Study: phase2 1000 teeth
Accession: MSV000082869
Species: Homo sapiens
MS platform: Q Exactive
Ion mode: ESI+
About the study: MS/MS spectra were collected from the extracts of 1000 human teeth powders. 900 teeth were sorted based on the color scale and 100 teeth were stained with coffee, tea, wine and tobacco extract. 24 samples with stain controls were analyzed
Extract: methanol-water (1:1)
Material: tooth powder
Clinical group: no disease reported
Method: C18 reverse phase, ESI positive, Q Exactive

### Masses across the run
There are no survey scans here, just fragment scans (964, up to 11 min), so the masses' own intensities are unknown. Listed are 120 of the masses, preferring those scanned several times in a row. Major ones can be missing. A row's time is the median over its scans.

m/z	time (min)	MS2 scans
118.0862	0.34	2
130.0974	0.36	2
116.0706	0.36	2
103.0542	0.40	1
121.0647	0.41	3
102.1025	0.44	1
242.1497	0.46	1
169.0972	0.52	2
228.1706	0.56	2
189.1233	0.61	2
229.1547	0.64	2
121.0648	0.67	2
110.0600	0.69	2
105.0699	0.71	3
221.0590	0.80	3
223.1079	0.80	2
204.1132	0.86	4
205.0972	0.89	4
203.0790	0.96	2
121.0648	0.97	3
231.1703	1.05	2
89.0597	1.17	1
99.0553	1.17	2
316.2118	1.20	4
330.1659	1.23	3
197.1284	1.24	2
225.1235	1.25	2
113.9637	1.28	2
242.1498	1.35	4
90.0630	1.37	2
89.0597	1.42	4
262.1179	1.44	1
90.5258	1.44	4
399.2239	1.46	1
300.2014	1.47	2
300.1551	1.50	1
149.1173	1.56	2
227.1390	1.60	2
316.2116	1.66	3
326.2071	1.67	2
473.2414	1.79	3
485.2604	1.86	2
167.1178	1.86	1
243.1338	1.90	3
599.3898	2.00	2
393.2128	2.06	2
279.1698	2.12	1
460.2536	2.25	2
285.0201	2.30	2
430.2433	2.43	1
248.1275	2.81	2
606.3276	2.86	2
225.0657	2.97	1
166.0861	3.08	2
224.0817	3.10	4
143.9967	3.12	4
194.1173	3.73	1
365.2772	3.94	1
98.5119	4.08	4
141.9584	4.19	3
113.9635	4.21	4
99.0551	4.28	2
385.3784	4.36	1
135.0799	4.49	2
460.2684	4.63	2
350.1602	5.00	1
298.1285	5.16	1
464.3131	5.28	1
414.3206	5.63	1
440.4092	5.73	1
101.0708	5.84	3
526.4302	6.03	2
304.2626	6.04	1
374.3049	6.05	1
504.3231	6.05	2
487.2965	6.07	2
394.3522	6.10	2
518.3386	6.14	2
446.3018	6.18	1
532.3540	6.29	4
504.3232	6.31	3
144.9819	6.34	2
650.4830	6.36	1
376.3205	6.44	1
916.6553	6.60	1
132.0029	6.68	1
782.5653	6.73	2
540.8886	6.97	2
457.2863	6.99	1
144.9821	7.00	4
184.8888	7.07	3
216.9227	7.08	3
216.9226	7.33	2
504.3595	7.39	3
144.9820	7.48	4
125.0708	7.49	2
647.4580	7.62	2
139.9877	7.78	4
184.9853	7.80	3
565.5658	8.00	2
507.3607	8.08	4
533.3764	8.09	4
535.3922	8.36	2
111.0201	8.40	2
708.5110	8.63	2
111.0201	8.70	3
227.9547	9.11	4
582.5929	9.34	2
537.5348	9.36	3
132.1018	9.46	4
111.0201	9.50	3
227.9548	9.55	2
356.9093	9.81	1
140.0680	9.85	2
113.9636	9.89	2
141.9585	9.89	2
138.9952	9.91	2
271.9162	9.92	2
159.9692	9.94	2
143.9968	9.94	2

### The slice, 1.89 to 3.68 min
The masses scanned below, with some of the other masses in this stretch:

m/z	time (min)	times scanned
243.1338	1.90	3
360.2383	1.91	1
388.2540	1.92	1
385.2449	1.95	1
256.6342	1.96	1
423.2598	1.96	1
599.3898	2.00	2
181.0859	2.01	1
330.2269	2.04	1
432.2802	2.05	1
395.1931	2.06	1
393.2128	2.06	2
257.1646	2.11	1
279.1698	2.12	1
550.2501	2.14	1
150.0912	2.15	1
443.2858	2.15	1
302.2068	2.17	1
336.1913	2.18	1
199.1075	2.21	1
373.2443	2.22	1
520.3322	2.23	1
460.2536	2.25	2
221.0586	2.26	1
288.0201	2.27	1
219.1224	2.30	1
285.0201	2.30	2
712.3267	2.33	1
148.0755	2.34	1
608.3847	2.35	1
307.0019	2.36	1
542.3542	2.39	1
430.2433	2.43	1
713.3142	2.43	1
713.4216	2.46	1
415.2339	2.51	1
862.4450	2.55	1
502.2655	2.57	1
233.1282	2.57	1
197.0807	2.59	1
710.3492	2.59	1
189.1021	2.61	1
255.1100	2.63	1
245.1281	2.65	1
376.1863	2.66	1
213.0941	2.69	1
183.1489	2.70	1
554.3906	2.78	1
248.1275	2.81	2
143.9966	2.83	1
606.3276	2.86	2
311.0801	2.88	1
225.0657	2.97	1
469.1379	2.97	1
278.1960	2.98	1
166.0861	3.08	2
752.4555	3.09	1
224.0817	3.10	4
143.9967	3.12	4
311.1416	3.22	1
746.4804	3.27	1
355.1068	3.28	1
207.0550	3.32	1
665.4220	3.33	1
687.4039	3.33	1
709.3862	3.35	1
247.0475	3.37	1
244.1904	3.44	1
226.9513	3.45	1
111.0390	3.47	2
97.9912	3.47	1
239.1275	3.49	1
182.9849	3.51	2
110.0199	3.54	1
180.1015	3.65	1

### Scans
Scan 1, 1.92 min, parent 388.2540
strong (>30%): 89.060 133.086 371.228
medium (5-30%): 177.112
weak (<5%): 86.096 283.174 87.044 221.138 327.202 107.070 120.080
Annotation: Best structure, with high confidence: Octaethylene glycol, OCCOCCOCCOCCOCCOCCOCCOCCO (C16H34O9, [M+NH4]+). Estimated probability 0.91. Class: Organooxygen compounds.
Peak formulas, by exact mass: 371.228 C16H35O9+ loss of NH3 | 283.174 C12H27O7+ (*OCCOCCOCCOCCOCCOCCO) | 177.112 C8H17O4+ (*CCOCCOCCOCCO) | 133.086 C6H13O3+ (*CCOCCOCCO) | 89.060 C4H9O2+ (*CCOCCO)
Candidates for C16H34O9 [M+NH4]+, with the chance of each: 0.91 Octaethylene glycol, OCCOCCOCCOCCOCCOCCOCCOCCO | 0.09 not listed

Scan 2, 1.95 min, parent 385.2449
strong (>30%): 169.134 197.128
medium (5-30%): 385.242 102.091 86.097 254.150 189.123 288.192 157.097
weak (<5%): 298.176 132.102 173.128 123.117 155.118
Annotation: Ion C18H33N4O5+, likely [M+H]+ of C18H32N4O5; structure open. Estimated probability 0.96. Class: Polypeptides.
Peak formulas, by exact mass: 385.242 C18H33N4O5+ (precursor) | 298.176 C14H24N3O4+ loss of C4H9NO | 288.192 C13H26N3O4+ loss of C5H7NO | 254.150 C12H20N3O3+ loss of C6H13NO2 | 197.128 C10H17N2O2+ loss of C8H16N2O3 | 189.123 C8H17N2O3+ loss of C10H16N2O2 | 173.128 C8H17N2O2+ | 169.134 C9H17N2O+ | 157.097 C7H13N2O2+ | 132.102 C6H14NO2+ | 102.091 C5H12NO+ | 86.097 C5H12N+
Candidates for C18H32N4O5 [M+H]+, with the chance of each: 0.06 CCC(C)C(NC(=O)CNC(=O)C(NC(=O)C1CCCN1)C(C)C)C(=O)O (in silico) | 0.04 CC(C)CC(NC(=O)CNC(=O)C(NC(=O)C1CCCN1)C(C)C)C(=O)O (in silico) | 0.90 not listed

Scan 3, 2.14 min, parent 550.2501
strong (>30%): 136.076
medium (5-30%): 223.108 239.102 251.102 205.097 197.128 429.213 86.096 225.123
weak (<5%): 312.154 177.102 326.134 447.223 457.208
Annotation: Ion C25H36N5O9+, likely [M+H]+ of C25H35N5O9; structure open. Estimated probability 0.99. Class: Polypeptides.
Peak formulas, by exact mass: 312.154 C14H22N3O5+ | 251.102 C12H15N2O4+ | 239.102 C11H15N2O4+ | 225.123 C11H17N2O3+ | 223.108 C11H15N2O3+ | 205.097 C11H13N2O2+ | 197.128 C10H17N2O2+ | 136.076 C8H10NO+ | 86.096 C5H12N+
Candidates for C25H35N5O9 [M+H]+, with the chance of each: 0.12 CC(C)CC(NC(=O)C1CCC(=O)N1)C(=O)NC(CO)C(=O)NC(Cc1ccc(O)cc1)C(=O)NCC(=O)O (in silico) | 0.04 CCC(C)C(NC(=O)C1CCC(=O)N1)C(=O)NC(CO)C(=O)NC(Cc1ccc(O)cc1)C(=O)NCC(=O)O (in silico) | 0.84 not listed

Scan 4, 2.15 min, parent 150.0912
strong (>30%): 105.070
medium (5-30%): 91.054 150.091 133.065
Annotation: Composition C9H12NO+; not identified further. Estimated probability 1.00. Class: Benzene and substituted derivatives.
Peak formulas, by exact mass: 150.091 C9H12NO+ (precursor) | 133.065 C9H9O+ loss of NH3 | 105.070 C8H9+ loss of CH3NO | 91.054 C7H7+ loss of C2H5NO

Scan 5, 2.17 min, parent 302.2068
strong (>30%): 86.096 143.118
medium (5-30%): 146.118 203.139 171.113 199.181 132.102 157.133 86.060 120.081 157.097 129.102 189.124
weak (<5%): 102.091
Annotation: Ion C14H28N3O4+, likely [M+H]+ of C14H27N3O4; structure open. Estimated probability 0.99.
Peak formulas, by exact mass: 203.139 C9H19N2O3+ loss of C5H9NO | 199.181 C11H23N2O+ loss of C3H5NO3 | 189.124 C8H17N2O3+ loss of C6H11NO | 171.113 C8H15N2O2+ loss of C6H13NO2 | 157.133 C8H17N2O+ loss of C6H11NO3 | 157.097 C7H13N2O2+ loss of C7H15NO2 | 146.118 C7H16NO2+ loss of C7H12N2O2 | 143.118 C7H15N2O+ loss of C7H13NO3 | 132.102 C6H14NO2+ loss of C8H14N2O2 | 129.102 C6H13N2O+ loss of C8H15NO3 | 120.081 C8H10N+ | 102.091 C5H12NO+ | 86.096 C5H12N+ | 86.060 C4H8NO+

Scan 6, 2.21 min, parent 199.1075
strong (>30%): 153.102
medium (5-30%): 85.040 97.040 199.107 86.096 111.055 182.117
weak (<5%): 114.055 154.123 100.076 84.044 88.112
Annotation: Ion C9H15N2O3+, likely [M+H]+ of C9H14N2O3; structure open. Estimated probability 0.97. Class: Carboxylic acids and derivatives.
Peak formulas, by exact mass: 199.107 C9H15N2O3+ (precursor) | 153.102 C8H13N2O+ loss of CH2O2 | 114.055 C5H8NO2+ loss of C4H7NO | 111.055 C5H7N2O+ loss of C4H8O2 | 97.040 C4H5N2O+ loss of C5H10O2 | 86.096 C5H12N+ loss of C4H3NO3 | 85.040 C3H5N2O+ loss of C6H10O2
Candidates for C9H14N2O3 [M+H]+, with the chance of each: 0.25 2-[(2-isocyanoacetyl)amino]-4-methylpentanoic acid, [C-]#[N+]CC(=O)NC(CC(C)C)C(=O)O | 0.07 4-methyl-2-(2-oxo-1H-imidazol-3-yl)pentanoic acid, CC(C)CC(C(=O)O)n1cc[nH]c1=O | 0.68 not listed

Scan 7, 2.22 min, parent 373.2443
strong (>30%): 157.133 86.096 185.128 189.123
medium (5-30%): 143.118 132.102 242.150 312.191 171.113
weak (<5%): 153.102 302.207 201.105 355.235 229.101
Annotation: Ion C17H33N4O5+, likely [M+H]+ of C17H32N4O5; structure open. Estimated probability 0.99. Class: Polypeptides.
Peak formulas, by exact mass: 312.191 C15H26N3O4+ loss of C2H7NO | 242.150 C11H20N3O3+ loss of C6H13NO2 | 189.123 C8H17N2O3+ loss of C9H16N2O2 | 185.128 C9H17N2O2+ loss of C8H16N2O3 | 171.113 C8H15N2O2+ | 157.133 C8H17N2O+ | 153.102 C8H13N2O+ | 143.118 C7H15N2O+ | 132.102 C6H14NO2+ | 86.096 C5H12N+

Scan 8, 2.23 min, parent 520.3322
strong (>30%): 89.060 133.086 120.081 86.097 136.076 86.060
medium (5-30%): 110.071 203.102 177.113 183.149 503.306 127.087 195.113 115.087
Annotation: Composition C22H50NO12+; not identified further. Estimated probability 1.00. Class: Organooxygen compounds.
Peak formulas, by exact mass: 503.306 C22H47O12+ loss of NH3 | 177.113 C8H17O4+ | 133.086 C6H13O3+ | 89.060 C4H9O2+

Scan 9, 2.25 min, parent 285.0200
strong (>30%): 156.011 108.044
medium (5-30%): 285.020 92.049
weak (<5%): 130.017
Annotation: Level 2: Sulfachloropyridazine | C10H9ClN4O2S | [M+H]+ | Clc1ccc(NS(=O)(=O)c2ccc(N)cc2)nn1. Belongs to Benzenoids / Benzene and substituted derivatives.
Peak formulas, by exact mass: 285.020 C10H10ClN4O2S+ (precursor) | 156.011 C6H6NO2S+ (*S(=O)(=O)c1ccc(N)cc1) | 130.017 C4H5ClN3+ (*Nc1ccc(Cl)nn1) | 108.044 C6H6NO+ loss of C4H4ClN3OS | 92.049 C6H6N+ (*c1ccc(N)cc1)

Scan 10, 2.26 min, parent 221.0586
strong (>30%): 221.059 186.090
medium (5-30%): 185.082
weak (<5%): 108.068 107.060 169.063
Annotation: Ion C10H10ClN4+, likely [M+H]+ of C10H9ClN4; structure open. Estimated probability 0.98.
Peak formulas, by exact mass: 221.059 C10H10ClN4+ (precursor) | 186.090 C10H10N4+• | 185.082 C10H9N4+ loss of HCl
Candidates for C10H9ClN4 [M+H]+, with the chance of each: 0.23 4-N-(6-chloropyridazin-3-yl)benzene-1,4-diamine, Nc1ccc(Nc2ccc(Cl)nn2)cc1 | 0.04 4-N-(5-chloropyrimidin-2-yl)benzene-1,4-diamine, Nc1ccc(Nc2ncc(Cl)cn2)cc1 | 0.03 Nc1ccc(Nc2nccc(Cl)n2)cc1 (in silico) | 0.70 not listed

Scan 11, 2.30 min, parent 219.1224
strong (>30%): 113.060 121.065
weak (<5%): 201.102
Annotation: Ion C10H19O5+, likely [M+H]+ of C10H18O5; structure open. Estimated probability 0.97.
Peak formulas, by exact mass: 121.065 C8H9O+ | 113.060 C6H9O2+ loss of C4H10O3
Candidates for C10H18O5 [M+H]+, with the chance of each: 0.12 2-[2-(2-hydroxyethoxy)ethoxy]ethyl 2-methylprop-2-enoate, C=C(C)C(=O)OCCOCCOCCO | 0.04 O=C(OCCOCCOCCO)C1CC1 (in silico) | 0.03 CC(=O)CCCC(=O)OCCOCCO (in silico) | 0.81 not listed

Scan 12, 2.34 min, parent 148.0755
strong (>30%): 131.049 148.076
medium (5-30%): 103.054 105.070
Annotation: Composition C9H10NO+; not identified further. Estimated probability 1.00. Class: Cinnamic acids and derivatives.
Peak formulas, by exact mass: 148.076 C9H10NO+ (precursor) | 131.049 C9H7O+ loss of NH3 | 105.070 C8H9+ loss of HNCO | 103.054 C8H7+ loss of CH3NO

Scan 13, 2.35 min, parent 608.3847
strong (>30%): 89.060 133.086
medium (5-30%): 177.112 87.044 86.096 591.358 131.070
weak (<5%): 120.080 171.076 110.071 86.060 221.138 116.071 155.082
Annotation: Composition C26H58NO14+; not identified further. Estimated probability 0.99. Class: Organooxygen compounds.
Peak formulas, by exact mass: 591.358 C26H55O14+ loss of NH3 | 177.112 C8H17O4+ | 133.086 C6H13O3+ | 131.070 C6H11O3+ | 89.060 C4H9O2+ | 87.044 C4H7O2+

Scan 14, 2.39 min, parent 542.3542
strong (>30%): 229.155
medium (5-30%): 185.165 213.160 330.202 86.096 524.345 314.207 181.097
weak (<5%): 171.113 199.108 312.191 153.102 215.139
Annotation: Ion C26H48N5O7+, likely [M+H]+ of C26H47N5O7; structure open. Estimated probability 0.99. Class: Polypeptides.
Peak formulas, by exact mass: 524.345 C26H46N5O6+ loss of H2O | 330.202 C15H28N3O5+ | 314.207 C15H28N3O4+ | 312.191 C15H26N3O4+ | 229.155 C11H21N2O3+ | 213.160 C11H21N2O2+ | 199.108 C9H15N2O3+ | 185.165 C10H21N2O+ | 181.097 C9H13N2O2+ | 171.113 C8H15N2O2+ | 86.096 C5H12N+

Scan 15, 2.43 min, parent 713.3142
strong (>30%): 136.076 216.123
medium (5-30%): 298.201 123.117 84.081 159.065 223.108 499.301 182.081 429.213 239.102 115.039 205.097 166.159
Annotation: Ion C34H45N6O11+, likely [M+H]+ of C34H44N6O11; structure open. Estimated probability 0.90. Class: Polypeptides.
Peak formulas, by exact mass: 298.201 C16H28NO4+ | 239.102 C11H15N2O4+ | 223.108 C11H15N2O3+ | 216.123 C10H18NO4+ | 205.097 C11H13N2O2+ | 182.081 C9H12NO3+ | 166.159 C11H20N+ | 159.065 C7H11O4+ | 136.076 C8H10NO+ | 123.117 C9H15+ | 115.039 C5H7O3+ | 84.081 C5H10N+
Candidates for C34H44N6O11 [M+H]+, with the chance of each: 0.14 CC(C)CC(NC(=O)C1CCC(=O)N1)C(=O)NC(CO)C(=O)NC(Cc1ccc(O)cc1)C(=O)NCC(=O)NC(Cc1ccc(O)cc1)C(=O)O (in silico) | 0.04 CCC(C)C(NC(=O)C1CCC(=O)N1)C(=O)NC(CO)C(=O)NC(Cc1ccc(O)cc1)C(=O)NCC(=O)NC(Cc1ccc(O)cc1)C(=O)O (in silico) | 0.82 not listed

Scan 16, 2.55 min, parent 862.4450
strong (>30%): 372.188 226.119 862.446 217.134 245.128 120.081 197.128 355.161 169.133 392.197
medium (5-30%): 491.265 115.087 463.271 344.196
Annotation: Ion C43H60N9O10+, likely [M+H]+ of C43H59N9O10; structure open. Estimated probability 0.94.
Peak formulas, by exact mass: 862.446 C43H60N9O10+ (precursor) | 344.196 C19H26N3O3+ | 245.128 C14H17N2O2+ | 226.119 C10H16N3O3+ | 217.134 C13H17N2O+ | 197.128 C10H17N2O2+ | 169.133 C9H17N2O+ | 120.081 C8H10N+ | 115.087 C5H11N2O+
Candidates for C43H59N9O10 [M+H]+, with the chance of each: 0.21 CC(C)C(N)C(=O)N1CCCC1C(=O)NC(Cc1ccccc1)C(=O)NC(Cc1ccccc1)C(=O)N1CCCC1C(=O)NC(CCC(N)=O)C(=O)NC(CCC(N)=O)C(=O)O (in silico) | 0.79 not listed

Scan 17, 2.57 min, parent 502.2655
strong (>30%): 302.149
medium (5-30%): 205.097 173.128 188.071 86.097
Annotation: Ion C25H36N5O6+, likely [M+H]+ of C25H35N5O6; structure open. Estimated probability 1.00.
Peak formulas, by exact mass: 302.149 C16H20N3O3+ | 205.097 C11H13N2O2+ | 188.071 C11H10NO2+ | 173.128 C8H17N2O2+ | 86.097 C5H12N+
Candidates for C25H35N5O6 [M+H]+, with the chance of each: 0.13 CCC(C)C(NC(=O)C(N)CO)C(=O)N1CCCC1C(=O)NC(Cc1c[nH]c2ccccc12)C(=O)O (in silico) | 0.08 CC(C)CC(NC(=O)C(N)CO)C(=O)N1CCCC1C(=O)NC(Cc1c[nH]c2ccccc12)C(=O)O (in silico) | 0.79 not listed

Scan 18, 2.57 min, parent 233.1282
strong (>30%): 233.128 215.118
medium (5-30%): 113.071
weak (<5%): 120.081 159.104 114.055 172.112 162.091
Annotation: Ion C13H17N2O2+, likely [M+H]+ of C13H16N2O2; structure open. Estimated probability 0.73.
Peak formulas, by exact mass: 233.128 C13H17N2O2+ (precursor) | 215.118 C13H15N2O+ loss of H2O | 120.081 C8H10N+ loss of C5H7NO2 | 113.071 C5H9N2O+ loss of C8H8O

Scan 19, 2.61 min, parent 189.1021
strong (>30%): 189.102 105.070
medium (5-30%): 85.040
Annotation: Ion C11H13N2O+, likely [M+H]+ of C11H12N2O; structure open. Estimated probability 0.94.
Peak formulas, by exact mass: 189.102 C11H13N2O+ (precursor) | 105.070 C8H9+ loss of C3H4N2O | 85.040 C3H5N2O+ loss of C8H8

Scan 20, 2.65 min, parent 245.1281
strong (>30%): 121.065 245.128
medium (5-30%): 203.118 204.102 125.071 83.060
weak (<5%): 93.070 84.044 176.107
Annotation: Composition C14H17N2O2+; not identified further. Estimated probability 0.99.
Peak formulas, by exact mass: 245.128 C14H17N2O2+ (precursor) | 204.102 C12H14NO2+ loss of C2H3N | 203.118 C12H15N2O+ loss of C2H2O | 125.071 C6H9N2O+ loss of C8H8O | 121.065 C8H9O+ loss of C6H8N2O | 83.060 C4H7N2+ loss of C10H10O2

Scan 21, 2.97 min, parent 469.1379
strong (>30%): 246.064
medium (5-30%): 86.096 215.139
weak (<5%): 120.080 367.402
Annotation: [2M+Na]+ of C13H9N3O, probably phenazine-1-carboxamide, NC(=O)c1cccc2nc3ccccc3nc12. Estimated probability 0.80. Class: Diazanaphthalenes. This ion alone may not settle the call.
Peak formulas, by exact mass: 246.064 C13H9N3NaO+

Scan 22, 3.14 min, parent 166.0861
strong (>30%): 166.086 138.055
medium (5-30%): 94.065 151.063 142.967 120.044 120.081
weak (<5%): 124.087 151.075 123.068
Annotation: [M+H]+ of C9H11NO2; best candidate, uncertain: benzocaine, CCOC(=O)c1ccc(N)cc1. Estimated probability 0.67.
Peak formulas, by exact mass: 166.086 C9H12NO2+ (precursor) | 138.055 C7H8NO2+ loss of C2H4 | 120.081 C8H10N+ loss of CH2O2 | 120.044 C7H6NO+ loss of C2H6O | 94.065 C6H8N+ loss of C3H4O2
Candidates for C9H11NO2 [M+H]+, with the chance of each: 0.67 benzocaine, CCOC(=O)c1ccc(N)cc1 | 0.10 Ethyl 3-aminobenzoate, CCOC(=O)c1cccc(N)c1 | 0.23 not listed

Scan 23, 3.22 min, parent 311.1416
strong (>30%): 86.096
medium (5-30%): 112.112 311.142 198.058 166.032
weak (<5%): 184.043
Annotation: Ranked ion formulas (unconfirmed): C15H23N2O3S+ 0.86. If right, neutral C15H22N2O3S, [M+H]+. If C15H23N2O3S+: assigned product ions: 198.058 C9H12NO2S+, 166.032 C8H8NOS+, 112.112 C7H14N+, 86.096 C5H12N+.

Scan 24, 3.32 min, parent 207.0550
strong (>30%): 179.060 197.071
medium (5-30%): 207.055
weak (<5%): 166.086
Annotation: [M+H-H2O]+ of C13H8N2O2, probably phenazine-1-carboxylic acid, O=C(O)c1cccc2nc3ccccc3nc12. Estimated probability 0.87.
Peak formulas, by exact mass: 207.055 C13H7N2O+ (precursor) | 179.060 C12H7N2+ loss of CO
Candidates for C13H8N2O2 [M+H-H2O]+, with the chance of each: 0.87 phenazine-1-carboxylic acid, O=C(O)c1cccc2nc3ccccc3nc12 | 0.13 not listed

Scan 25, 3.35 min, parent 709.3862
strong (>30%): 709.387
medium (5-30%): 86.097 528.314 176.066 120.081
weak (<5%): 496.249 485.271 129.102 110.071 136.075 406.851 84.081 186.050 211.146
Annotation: Small ions: 129.102 C6H13N2O+, 120.081 C8H10N+, 110.071 C5H8N3+, 86.097 C5H12N+, 84.081 C5H10N+.

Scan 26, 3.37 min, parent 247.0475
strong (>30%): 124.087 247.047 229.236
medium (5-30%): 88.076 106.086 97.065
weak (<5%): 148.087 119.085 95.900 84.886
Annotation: Composition C13H8N2NaO2+; not identified further. This ion alone may not settle the call.

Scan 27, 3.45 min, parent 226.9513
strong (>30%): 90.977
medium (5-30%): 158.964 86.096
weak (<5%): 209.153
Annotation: Likely salt cluster ion. Estimated probability 0.80.

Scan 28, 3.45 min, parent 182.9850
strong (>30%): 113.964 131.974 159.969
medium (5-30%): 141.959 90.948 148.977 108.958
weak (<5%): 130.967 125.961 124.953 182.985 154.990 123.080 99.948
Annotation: Likely inorganic or metal-containing ion. Estimated probability 0.80.

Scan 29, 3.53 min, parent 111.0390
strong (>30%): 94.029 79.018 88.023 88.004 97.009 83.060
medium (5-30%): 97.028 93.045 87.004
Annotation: No confident match or formula.

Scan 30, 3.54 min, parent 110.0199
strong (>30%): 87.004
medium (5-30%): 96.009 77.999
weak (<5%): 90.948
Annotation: Likely inorganic or metal-containing ion. Estimated probability 0.92.

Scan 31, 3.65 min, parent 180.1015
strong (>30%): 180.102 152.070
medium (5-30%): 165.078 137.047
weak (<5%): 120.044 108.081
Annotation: [M+H]+ of C10H13NO2; best candidate, uncertain: ethyl 4-(methylamino)benzoate, CCOC(=O)c1ccc(NC)cc1. Estimated probability 0.54. Class: Benzene and substituted derivatives.
Peak formulas, by exact mass: 180.102 C10H14NO2+ (precursor) | 165.078 C9H11NO2+• | 152.070 C8H10NO2+ loss of C2H4 | 137.047 C7H7NO2+• | 120.044 C7H6NO+ loss of C3H8O
Candidates for C10H13NO2 [M+H]+, with the chance of each: 0.54 ethyl 4-(methylamino)benzoate, CCOC(=O)c1ccc(NC)cc1 | 0.46 not listed

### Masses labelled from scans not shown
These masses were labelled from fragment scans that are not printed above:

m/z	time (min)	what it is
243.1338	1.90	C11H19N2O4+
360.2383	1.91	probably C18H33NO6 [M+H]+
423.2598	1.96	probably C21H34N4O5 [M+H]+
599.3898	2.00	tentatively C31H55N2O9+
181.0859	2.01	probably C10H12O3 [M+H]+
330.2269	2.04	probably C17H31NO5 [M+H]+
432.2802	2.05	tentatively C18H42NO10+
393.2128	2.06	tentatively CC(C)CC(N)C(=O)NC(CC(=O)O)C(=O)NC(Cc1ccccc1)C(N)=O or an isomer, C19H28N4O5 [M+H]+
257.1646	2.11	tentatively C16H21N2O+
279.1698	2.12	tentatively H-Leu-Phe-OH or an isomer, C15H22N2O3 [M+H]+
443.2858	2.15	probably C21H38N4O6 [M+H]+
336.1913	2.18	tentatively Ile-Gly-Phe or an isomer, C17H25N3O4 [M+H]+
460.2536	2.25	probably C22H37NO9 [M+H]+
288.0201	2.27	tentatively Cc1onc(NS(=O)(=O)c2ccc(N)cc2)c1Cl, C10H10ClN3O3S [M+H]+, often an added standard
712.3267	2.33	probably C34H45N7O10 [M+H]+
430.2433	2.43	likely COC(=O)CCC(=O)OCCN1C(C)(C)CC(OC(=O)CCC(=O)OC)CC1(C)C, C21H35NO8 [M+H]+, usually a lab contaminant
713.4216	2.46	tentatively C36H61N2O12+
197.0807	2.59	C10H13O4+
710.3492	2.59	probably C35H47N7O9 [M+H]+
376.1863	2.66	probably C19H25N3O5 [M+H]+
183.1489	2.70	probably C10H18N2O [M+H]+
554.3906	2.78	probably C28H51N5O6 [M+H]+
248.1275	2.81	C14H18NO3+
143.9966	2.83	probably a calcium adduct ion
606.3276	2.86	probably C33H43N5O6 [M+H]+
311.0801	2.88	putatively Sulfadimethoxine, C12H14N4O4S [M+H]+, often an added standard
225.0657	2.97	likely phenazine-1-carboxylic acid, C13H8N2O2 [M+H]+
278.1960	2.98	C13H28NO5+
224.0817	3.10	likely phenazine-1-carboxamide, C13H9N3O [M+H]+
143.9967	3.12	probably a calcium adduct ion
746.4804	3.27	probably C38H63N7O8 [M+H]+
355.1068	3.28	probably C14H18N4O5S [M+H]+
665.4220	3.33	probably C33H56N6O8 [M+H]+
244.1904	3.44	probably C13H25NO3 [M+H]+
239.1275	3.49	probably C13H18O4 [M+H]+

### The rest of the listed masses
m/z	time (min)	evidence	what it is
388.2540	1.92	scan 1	Octaethylene glycol, C16H34O9 [M+NH4]+, usually a lab contaminant
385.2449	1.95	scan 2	probably C18H32N4O5 [M+H]+
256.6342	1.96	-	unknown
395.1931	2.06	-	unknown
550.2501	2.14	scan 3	probably C25H35N5O9 [M+H]+
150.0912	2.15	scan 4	C9H12NO+
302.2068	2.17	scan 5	probably C14H27N3O4 [M+H]+
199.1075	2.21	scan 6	probably C9H14N2O3 [M+H]+
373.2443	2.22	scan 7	probably C17H32N4O5 [M+H]+
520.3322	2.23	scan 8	C22H50NO12+
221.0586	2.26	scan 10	probably C10H9ClN4 [M+H]+
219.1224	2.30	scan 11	probably C10H18O5 [M+H]+
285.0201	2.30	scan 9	putatively Sulfachloropyridazine, C10H9ClN4O2S [M+H]+, often an added standard
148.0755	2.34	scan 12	C9H10NO+
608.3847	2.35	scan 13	C26H58NO14+
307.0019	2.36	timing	probably [M+Na]+ of the molecule that gives 285.0201 (putatively Sulfachloropyridazine), often an added standard
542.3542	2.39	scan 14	probably C26H47N5O7 [M+H]+
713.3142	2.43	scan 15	probably C34H44N6O11 [M+H]+
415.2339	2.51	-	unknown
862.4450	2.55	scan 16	probably C43H59N9O10 [M+H]+
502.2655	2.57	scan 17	probably C25H35N5O6 [M+H]+
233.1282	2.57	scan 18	probably C13H16N2O2 [M+H]+
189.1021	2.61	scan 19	probably C11H12N2O [M+H]+
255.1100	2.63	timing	probably [M+Na]+ of the molecule that gives 233.1282 (C13H16N2O2)
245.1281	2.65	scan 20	C14H17N2O2+
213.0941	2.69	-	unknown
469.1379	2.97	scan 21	likely phenazine-1-carboxamide, C13H9N3O [2M+Na]+
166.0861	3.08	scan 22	tentatively benzocaine, C9H11NO2 [M+H]+
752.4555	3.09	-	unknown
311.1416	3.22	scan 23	unknown
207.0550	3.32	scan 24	likely phenazine-1-carboxylic acid, C13H8N2O2 [M+H-H2O]+
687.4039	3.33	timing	probably [M+Na]+ of the molecule that gives 665.4220 (C33H56N6O8)
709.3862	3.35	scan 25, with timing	probably [M+2Na-H]+ of the molecule that gives 665.4220 (C33H56N6O8)
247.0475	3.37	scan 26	probably C13H8N2NaO2+
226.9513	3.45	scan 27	probably a salt cluster ion
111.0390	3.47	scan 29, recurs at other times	unknown (perhaps background, or a peak's tail)
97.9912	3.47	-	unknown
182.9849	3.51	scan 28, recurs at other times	probably an inorganic or metal-containing ion (perhaps background, or a peak's tail)
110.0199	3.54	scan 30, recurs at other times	probably an inorganic or metal-containing ion (perhaps background, or a peak's tail)
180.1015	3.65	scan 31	tentatively ethyl 4-(methylamino)benzoate, C10H13NO2 [M+H]+

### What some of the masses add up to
- At 2.30 min, 2 masses probably come from one molecule, putatively Sulfachloropyridazine (C10H9ClN4O2S), often an added standard: 285.0201 [M+H]+ and 307.0019 [M+Na]+.
- At 2.57 min, 2 masses probably come from one molecule, C13H16N2O2: 233.1282 [M+H]+ and 255.1100 [M+Na]+.
- At 3.33 min, 3 masses probably come from one molecule, C33H56N6O8: 665.4220 [M+H]+, 687.4039 [M+Na]+ and 709.3862 [M+2Na-H]+.